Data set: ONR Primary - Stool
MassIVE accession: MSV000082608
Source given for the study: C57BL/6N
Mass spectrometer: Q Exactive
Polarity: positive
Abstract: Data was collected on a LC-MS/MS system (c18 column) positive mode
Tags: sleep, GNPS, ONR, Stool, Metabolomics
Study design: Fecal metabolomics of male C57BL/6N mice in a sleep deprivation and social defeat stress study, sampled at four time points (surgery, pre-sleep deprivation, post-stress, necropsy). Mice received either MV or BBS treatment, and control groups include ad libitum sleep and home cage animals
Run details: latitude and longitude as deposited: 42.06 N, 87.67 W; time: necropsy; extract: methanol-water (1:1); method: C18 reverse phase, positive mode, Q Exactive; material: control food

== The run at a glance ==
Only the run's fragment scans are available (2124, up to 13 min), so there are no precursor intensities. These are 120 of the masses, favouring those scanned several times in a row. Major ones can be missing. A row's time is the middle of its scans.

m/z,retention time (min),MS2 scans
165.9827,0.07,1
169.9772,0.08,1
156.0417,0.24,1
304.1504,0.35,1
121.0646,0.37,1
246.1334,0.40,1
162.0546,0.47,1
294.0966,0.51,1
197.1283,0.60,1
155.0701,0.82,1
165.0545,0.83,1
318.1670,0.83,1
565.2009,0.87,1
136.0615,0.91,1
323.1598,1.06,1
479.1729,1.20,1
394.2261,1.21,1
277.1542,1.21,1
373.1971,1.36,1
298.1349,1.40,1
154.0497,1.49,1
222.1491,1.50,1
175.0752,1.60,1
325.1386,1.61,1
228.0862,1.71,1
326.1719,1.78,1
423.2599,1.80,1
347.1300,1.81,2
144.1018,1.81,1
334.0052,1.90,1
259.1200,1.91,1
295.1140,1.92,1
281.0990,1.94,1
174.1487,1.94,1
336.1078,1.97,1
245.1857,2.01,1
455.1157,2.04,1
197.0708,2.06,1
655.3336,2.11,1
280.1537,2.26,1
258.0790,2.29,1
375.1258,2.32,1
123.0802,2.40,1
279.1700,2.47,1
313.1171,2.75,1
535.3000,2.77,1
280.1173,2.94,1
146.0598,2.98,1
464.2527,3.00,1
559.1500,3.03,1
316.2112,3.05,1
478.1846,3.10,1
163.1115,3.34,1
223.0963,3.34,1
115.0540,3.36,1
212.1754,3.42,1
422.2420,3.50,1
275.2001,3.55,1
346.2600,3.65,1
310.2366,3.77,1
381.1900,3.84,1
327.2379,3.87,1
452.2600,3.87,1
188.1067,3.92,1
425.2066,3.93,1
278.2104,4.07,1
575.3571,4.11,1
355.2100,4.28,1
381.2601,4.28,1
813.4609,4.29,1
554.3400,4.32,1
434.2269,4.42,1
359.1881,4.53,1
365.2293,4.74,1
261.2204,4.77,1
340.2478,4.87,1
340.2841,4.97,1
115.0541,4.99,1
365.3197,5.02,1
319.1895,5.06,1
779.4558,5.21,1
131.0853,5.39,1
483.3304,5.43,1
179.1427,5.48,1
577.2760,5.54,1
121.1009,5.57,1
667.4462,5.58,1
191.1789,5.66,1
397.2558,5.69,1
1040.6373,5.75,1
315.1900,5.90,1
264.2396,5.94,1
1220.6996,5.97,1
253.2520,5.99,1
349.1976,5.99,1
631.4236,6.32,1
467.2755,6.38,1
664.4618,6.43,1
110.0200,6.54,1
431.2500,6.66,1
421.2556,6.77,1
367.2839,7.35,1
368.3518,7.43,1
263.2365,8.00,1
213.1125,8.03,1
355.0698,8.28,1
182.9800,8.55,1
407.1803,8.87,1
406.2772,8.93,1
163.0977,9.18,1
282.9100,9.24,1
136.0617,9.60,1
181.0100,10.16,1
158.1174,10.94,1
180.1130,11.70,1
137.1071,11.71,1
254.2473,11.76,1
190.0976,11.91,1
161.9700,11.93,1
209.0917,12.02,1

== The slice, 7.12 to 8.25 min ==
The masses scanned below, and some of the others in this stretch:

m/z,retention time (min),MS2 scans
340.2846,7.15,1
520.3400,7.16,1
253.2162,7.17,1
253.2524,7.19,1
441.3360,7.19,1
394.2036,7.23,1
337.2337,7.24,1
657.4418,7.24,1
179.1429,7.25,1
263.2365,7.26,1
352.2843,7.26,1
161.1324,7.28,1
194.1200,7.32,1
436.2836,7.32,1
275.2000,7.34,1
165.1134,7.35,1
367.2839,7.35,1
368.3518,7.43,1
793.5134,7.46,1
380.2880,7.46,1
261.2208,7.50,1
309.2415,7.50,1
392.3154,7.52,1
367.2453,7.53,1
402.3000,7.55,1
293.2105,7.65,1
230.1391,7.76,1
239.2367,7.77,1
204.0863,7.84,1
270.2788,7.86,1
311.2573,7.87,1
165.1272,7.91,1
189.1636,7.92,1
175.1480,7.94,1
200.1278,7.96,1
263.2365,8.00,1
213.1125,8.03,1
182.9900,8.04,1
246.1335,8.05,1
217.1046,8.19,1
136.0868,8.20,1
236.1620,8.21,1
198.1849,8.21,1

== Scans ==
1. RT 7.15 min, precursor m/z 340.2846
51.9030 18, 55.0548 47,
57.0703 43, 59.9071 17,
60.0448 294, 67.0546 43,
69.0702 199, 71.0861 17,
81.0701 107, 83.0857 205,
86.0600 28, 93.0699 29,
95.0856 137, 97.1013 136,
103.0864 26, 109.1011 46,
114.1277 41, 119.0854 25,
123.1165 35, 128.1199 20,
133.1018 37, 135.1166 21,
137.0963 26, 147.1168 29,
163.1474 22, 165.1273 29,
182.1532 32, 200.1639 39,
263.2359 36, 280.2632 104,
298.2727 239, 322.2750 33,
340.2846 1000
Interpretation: C20H38NO3+; most likely C20H37NO3 as [M+H]+. No structure assigned. (p = 0.77). Class: Fatty Acyls.
Annotated peaks: 55.0548: C4H7+ | 57.0703: C4H9+ | 60.0448: C2H6NO+ | 67.0546: C5H7+ | 69.0702: C5H9+ | 71.0861: C5H11+ | 81.0701: C6H9+ | 83.0857: C6H11+ | 86.0600: C4H8NO+ | 93.0699: C7H9+ | 95.0856: C7H11+ | 97.1013: C7H13+ | 109.1011: C8H13+ | 114.1277: C7H16N+ | 119.0854: C9H11+ | 123.1165: C9H15+ | 133.1018: C10H13+ | 135.1166: C10H15+ | 137.0963: C9H13O+ | 147.1168: C11H15+ | 163.1474: C12H19+ | 165.1273: C11H17O+ | 182.1532: C11H20NO+ | 200.1639: C11H22NO2+ | 263.2359: C18H31O+ | 280.2632: C18H34NO+ | 298.2727: C18H36NO2+ | 322.2750: C20H36NO2+ | 340.2846: C20H38NO3+ precursor

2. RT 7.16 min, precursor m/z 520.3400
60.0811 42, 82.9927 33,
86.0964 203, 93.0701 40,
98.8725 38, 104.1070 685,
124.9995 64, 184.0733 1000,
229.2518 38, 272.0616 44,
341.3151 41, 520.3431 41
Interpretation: Fragments are those of a lysophosphatidylcholine. Mass fits LPC 18:2, C26H50NO7P, as [M+H]+.
Annotated peaks: 60.0811: C3H10N+ | 86.0964: C5H12N+ | 93.0701: C7H9+ | 104.1070: C5H14NO+ | 124.9995: C2H6O4P+ | 184.0733: C5H15NO4P+ | 520.3431: C26H51NO7P+ precursor

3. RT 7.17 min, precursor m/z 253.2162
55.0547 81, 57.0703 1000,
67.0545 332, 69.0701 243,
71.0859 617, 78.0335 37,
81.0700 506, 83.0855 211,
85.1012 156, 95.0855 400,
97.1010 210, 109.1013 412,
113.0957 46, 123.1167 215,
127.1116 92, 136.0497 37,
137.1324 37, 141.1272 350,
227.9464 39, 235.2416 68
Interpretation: The ion is C16H29O2+. (p = 1.00). Class: Fatty Acyls.
Annotated peaks: 55.0547: C4H7+ | 57.0703: C4H9+ | 67.0545: C5H7+ | 69.0701: C5H9+ | 71.0859: C5H11+ | 81.0700: C6H9+ | 83.0855: C6H11+ | 85.1012: C6H13+ | 95.0855: C7H11+ | 97.1010: C7H13+ | 109.1013: C8H13+ | 113.0957: C7H13O+ | 123.1167: C9H15+ | 127.1116: C8H15O+ | 141.1272: C9H17O+

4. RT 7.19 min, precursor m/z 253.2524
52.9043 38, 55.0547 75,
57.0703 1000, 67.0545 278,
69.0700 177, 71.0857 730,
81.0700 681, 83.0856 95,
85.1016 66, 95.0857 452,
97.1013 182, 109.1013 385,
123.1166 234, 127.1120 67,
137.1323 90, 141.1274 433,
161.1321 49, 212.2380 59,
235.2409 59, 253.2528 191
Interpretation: The ion is C17H33O+. (p = 1.00). Class: Fatty Acyls.
Annotated peaks: 55.0547: C4H7+ | 57.0703: C4H9+ | 67.0545: C5H7+ | 69.0700: C5H9+ | 71.0857: C5H11+ | 81.0700: C6H9+ | 83.0856: C6H11+ | 85.1016: C6H13+ | 95.0857: C7H11+ | 97.1013: C7H13+ | 109.1013: C8H13+ | 123.1166: C9H15+ | 127.1120: C8H15O+ | 137.1323: C10H17+ | 141.1274: C9H17O+ | 235.2409: C17H31+ | 253.2528: C17H33O+ precursor

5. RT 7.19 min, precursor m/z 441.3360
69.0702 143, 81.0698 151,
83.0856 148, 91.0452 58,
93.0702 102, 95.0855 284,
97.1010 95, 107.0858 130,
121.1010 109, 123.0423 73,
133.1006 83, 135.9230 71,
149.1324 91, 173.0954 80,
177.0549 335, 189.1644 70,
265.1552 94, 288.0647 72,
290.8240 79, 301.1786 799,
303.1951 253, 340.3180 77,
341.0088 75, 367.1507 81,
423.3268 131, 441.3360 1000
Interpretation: Ion formula probably C29H45O3+. (p = 0.76).
Annotated peaks: 69.0702: C5H9+ | 81.0698: C6H9+ | 83.0856: C6H11+ | 93.0702: C7H9+ | 95.0855: C7H11+ | 97.1010: C7H13+ | 107.0858: C8H11+ | 121.1010: C9H13+ | 133.1006: C10H13+ | 149.1324: C11H17+ | 173.0954: C12H13O+ | 177.0549: C10H9O3+ | 189.1644: C14H21+ | 301.1786: C19H25O3+ | 303.1951: C19H27O3+ | 423.3268: C29H43O2+ | 441.3360: C29H45O3+ precursor

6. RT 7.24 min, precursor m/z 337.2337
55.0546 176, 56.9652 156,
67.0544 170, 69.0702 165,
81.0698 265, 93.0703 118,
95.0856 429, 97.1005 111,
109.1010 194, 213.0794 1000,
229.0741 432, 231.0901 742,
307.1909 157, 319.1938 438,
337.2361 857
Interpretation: Ion formula probably C18H34NaO4+. This spectrum alone may not be enough to confirm it.

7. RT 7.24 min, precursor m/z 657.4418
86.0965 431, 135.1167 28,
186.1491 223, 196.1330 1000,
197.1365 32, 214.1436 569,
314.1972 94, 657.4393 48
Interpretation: Putatively Enniatin B (C33H57N3O9, [M+NH4]+): CC(C)C1OC(=O)C(C(C)C)N(C)C(=O)C(C(C)C)OC(=O)C(C(C)C)N(C)C(=O)C(C(C)C)OC(=O)C(C(C)C)N(C)C1=O. Class: Peptidomimetics.
Annotated peaks: 86.0965: C5H12N+ | 186.1491: C10H20NO2+ | 196.1330: C11H18NO2+ | 214.1436: C11H20NO3+ | 657.4393: C33H61N4O9+ precursor

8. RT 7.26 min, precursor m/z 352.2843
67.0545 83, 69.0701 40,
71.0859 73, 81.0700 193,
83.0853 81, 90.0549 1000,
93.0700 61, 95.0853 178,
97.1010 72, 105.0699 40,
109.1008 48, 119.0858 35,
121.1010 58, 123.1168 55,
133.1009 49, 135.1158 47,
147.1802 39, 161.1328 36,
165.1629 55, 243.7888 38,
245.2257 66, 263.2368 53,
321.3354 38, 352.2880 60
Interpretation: FA 18:2 amide of alanine, C21H37NO3, [M+H]+ (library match). Compound class: N-acyl amide.
Annotated peaks: 67.0545: C5H7+ | 69.0701: C5H9+ | 71.0859: C5H11+ | 81.0700: C6H9+ | 83.0853: C6H11+ | 90.0549: C3H8NO2+ | 93.0700: C7H9+ | 95.0853: C7H11+ | 97.1010: C7H13+ | 105.0699: C8H9+ | 109.1008: C8H13+ | 119.0858: C9H11+ | 121.1010: C9H13+ | 123.1168: C9H15+ | 133.1009: C10H13+ | 135.1158: C10H15+ | 161.1328: C12H17+ | 245.2257: C18H29+ | 263.2368: C18H31O+ | 352.2880: C21H38NO3+ precursor

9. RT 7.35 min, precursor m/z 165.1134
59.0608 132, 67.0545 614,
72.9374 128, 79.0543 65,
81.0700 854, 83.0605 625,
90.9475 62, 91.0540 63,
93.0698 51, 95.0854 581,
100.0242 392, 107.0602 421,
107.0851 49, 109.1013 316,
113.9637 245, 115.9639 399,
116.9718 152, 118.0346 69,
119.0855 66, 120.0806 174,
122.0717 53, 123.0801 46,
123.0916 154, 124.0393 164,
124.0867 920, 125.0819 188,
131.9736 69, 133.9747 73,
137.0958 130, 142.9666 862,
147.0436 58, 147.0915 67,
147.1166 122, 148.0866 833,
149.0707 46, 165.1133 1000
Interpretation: The ion is C8H13N4+. A better scan would help confirm this. (p = 0.93).
Annotated peaks: 59.0608: C2H7N2+ | 67.0545: C5H7+ | 79.0543: C6H7+ | 81.0700: C6H9+ | 83.0605: C4H7N2+ | 107.0602: C6H7N2+ | 122.0717: C6H8N3+ | 123.0916: C7H11N2+ | 124.0867: C6H10N3+ | 125.0819: C5H9N4+ | 148.0866: C8H10N3+ | 165.1133: C8H13N4+ precursor

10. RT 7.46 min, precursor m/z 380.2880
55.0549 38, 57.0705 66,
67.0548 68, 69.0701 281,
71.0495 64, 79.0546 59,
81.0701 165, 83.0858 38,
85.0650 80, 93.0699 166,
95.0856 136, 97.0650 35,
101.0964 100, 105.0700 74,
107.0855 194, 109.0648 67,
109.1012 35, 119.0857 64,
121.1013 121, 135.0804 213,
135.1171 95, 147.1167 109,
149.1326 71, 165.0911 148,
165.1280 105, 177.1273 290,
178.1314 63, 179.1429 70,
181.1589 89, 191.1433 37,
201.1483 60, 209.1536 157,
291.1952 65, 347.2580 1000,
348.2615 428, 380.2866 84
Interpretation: Low-mass fragments fit 165.0911 C10H13O2+, 149.1326 C11H17+, 147.1167 C11H15+, 135.1171 C10H15+, 135.0804 C9H11O+, 121.1013 C9H13+, 119.0857 C9H11+, 109.0648 C7H9O+, 107.0855 C8H11+, 105.0700 C8H9+, 101.0964 C6H13O+, 95.0856 C7H11+, 93.0699 C7H9+, 85.0650 C5H9O+, 81.0701 C6H9+, 79.0546 C6H7+, 71.0495 C4H7O+, 69.0701 C5H9+, 67.0548 C5H7+, 57.0705 C4H9+.

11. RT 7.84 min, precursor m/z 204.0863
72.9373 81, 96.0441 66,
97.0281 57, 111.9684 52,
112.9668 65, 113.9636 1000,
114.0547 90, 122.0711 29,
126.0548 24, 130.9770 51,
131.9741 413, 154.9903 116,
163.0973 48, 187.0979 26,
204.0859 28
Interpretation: Ion formula probably C8H14NO5+. This spectrum alone may not be enough to confirm it. Much of the strong signal is not assigned to this ion.

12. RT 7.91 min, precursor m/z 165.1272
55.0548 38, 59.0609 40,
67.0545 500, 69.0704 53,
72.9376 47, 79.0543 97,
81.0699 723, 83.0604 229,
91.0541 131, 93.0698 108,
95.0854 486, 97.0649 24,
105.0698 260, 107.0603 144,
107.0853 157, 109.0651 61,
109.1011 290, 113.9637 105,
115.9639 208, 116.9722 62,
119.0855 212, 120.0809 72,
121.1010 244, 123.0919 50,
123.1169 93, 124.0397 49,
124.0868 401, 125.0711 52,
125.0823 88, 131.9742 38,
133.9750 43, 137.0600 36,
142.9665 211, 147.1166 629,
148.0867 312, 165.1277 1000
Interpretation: The ion is C11H17O+. (p = 1.00).
Annotated peaks: 55.0548: C4H7+ | 67.0545: C5H7+ | 69.0704: C5H9+ | 79.0543: C6H7+ | 81.0699: C6H9+ | 91.0541: C7H7+ | 93.0698: C7H9+ | 95.0854: C7H11+ | 105.0698: C8H9+ | 107.0853: C8H11+ | 109.0651: C7H9O+ | 109.1011: C8H13+ | 119.0855: C9H11+ | 121.1010: C9H13+ | 123.1169: C9H15+ | 147.1166: C11H15+ | 165.1277: C11H17O+ precursor

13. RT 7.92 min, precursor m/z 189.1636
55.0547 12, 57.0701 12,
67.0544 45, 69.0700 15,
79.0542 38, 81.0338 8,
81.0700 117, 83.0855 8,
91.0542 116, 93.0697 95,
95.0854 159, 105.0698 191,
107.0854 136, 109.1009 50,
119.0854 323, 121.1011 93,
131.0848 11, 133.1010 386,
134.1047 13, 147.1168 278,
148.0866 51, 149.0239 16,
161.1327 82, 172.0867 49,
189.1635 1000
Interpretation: The ion is C14H21+. (p = 1.00).
Annotated peaks: 67.0544: C5H7+ | 79.0542: C6H7+ | 81.0700: C6H9+ | 91.0542: C7H7+ | 93.0697: C7H9+ | 95.0854: C7H11+ | 105.0698: C8H9+ | 107.0854: C8H11+ | 109.1009: C8H13+ | 119.0854: C9H11+ | 121.1011: C9H13+ | 133.1010: C10H13+ | 147.1168: C11H15+ | 161.1327: C12H17+ | 189.1635: C14H21+ precursor

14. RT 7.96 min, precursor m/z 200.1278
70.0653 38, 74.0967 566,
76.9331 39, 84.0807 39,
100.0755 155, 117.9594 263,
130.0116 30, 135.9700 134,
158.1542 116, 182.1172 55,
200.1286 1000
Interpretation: The ion is C10H18NO3+. (p = 1.00).
Annotated peaks: 70.0653: C4H8N+ | 74.0967: C4H12N+ | 84.0807: C5H10N+ | 100.0755: C5H10NO+ | 182.1172: C10H16NO2+ | 200.1286: C10H18NO3+ precursor

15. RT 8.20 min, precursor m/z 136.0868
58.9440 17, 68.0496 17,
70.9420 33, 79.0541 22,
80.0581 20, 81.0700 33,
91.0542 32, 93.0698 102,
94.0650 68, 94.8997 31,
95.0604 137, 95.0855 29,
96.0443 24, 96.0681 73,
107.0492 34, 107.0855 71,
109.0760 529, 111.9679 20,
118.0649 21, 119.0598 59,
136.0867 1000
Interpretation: The ion is C7H10N3+. (p = 1.00).
Annotated peaks: 79.0541: C6H7+ | 81.0700: C6H9+ | 94.0650: C6H8N+ | 95.0604: C5H7N2+ | 109.0760: C6H9N2+ | 119.0598: C7H7N2+ | 136.0867: C7H10N3+ precursor

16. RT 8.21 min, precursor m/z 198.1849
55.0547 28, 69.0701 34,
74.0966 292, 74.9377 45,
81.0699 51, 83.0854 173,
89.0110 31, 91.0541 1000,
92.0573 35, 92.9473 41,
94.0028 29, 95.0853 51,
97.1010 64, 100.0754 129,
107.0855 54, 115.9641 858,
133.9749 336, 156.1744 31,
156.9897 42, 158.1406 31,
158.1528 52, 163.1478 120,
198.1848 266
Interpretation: The ion is C12H24NO+. (p = 0.99).
Annotated peaks: 74.0966: C4H12N+ | 81.0699: C6H9+ | 83.0854: C6H11+ | 91.0541: C7H7+ | 95.0853: C7H11+ | 97.1010: C7H13+ | 100.0754: C5H10NO+ | 107.0855: C8H11+ | 158.1528: C9H20NO+ | 163.1478: C12H19+ | 198.1848: C12H24NO+ precursor

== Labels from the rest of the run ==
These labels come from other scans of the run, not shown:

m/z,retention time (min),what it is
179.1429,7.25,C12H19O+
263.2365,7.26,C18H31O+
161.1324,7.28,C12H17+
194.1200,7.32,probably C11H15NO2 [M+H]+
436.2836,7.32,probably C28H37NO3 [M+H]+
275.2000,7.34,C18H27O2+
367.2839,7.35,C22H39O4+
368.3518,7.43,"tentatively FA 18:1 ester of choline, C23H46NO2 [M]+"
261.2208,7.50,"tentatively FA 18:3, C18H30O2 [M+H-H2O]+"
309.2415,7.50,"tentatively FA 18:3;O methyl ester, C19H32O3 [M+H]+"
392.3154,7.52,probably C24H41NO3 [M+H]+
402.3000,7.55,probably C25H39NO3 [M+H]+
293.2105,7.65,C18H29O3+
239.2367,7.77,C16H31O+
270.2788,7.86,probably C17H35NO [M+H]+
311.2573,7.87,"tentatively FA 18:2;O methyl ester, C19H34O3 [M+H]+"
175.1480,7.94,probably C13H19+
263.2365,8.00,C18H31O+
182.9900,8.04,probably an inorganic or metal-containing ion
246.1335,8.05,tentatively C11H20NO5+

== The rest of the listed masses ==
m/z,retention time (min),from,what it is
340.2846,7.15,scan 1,probably C20H37NO3 [M+H]+
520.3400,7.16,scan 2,"LPC 18:2, C26H50NO7P [M+H]+"
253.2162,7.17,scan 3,C16H29O2+
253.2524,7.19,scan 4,C17H33O+
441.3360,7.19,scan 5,tentatively C29H45O3+
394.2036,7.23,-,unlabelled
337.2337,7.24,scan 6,tentatively C18H34NaO4+
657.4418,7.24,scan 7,"putatively Enniatin B, C33H57N3O9 [M+NH4]+"
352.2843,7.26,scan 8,"putatively FA 18:2 amide of alanine, C21H37NO3 [M+H]+"
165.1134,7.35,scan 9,probably C8H13N4+
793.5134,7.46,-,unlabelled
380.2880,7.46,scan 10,unlabelled
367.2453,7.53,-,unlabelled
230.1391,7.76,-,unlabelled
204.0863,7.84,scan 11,tentatively C8H14NO5+ (the spectrum may be mixed)
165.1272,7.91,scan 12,C11H17O+
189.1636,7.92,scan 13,C14H21+
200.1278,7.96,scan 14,C10H18NO3+
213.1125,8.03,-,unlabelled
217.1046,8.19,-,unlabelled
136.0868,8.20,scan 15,C7H10N3+
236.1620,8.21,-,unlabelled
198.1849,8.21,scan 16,C12H24NO+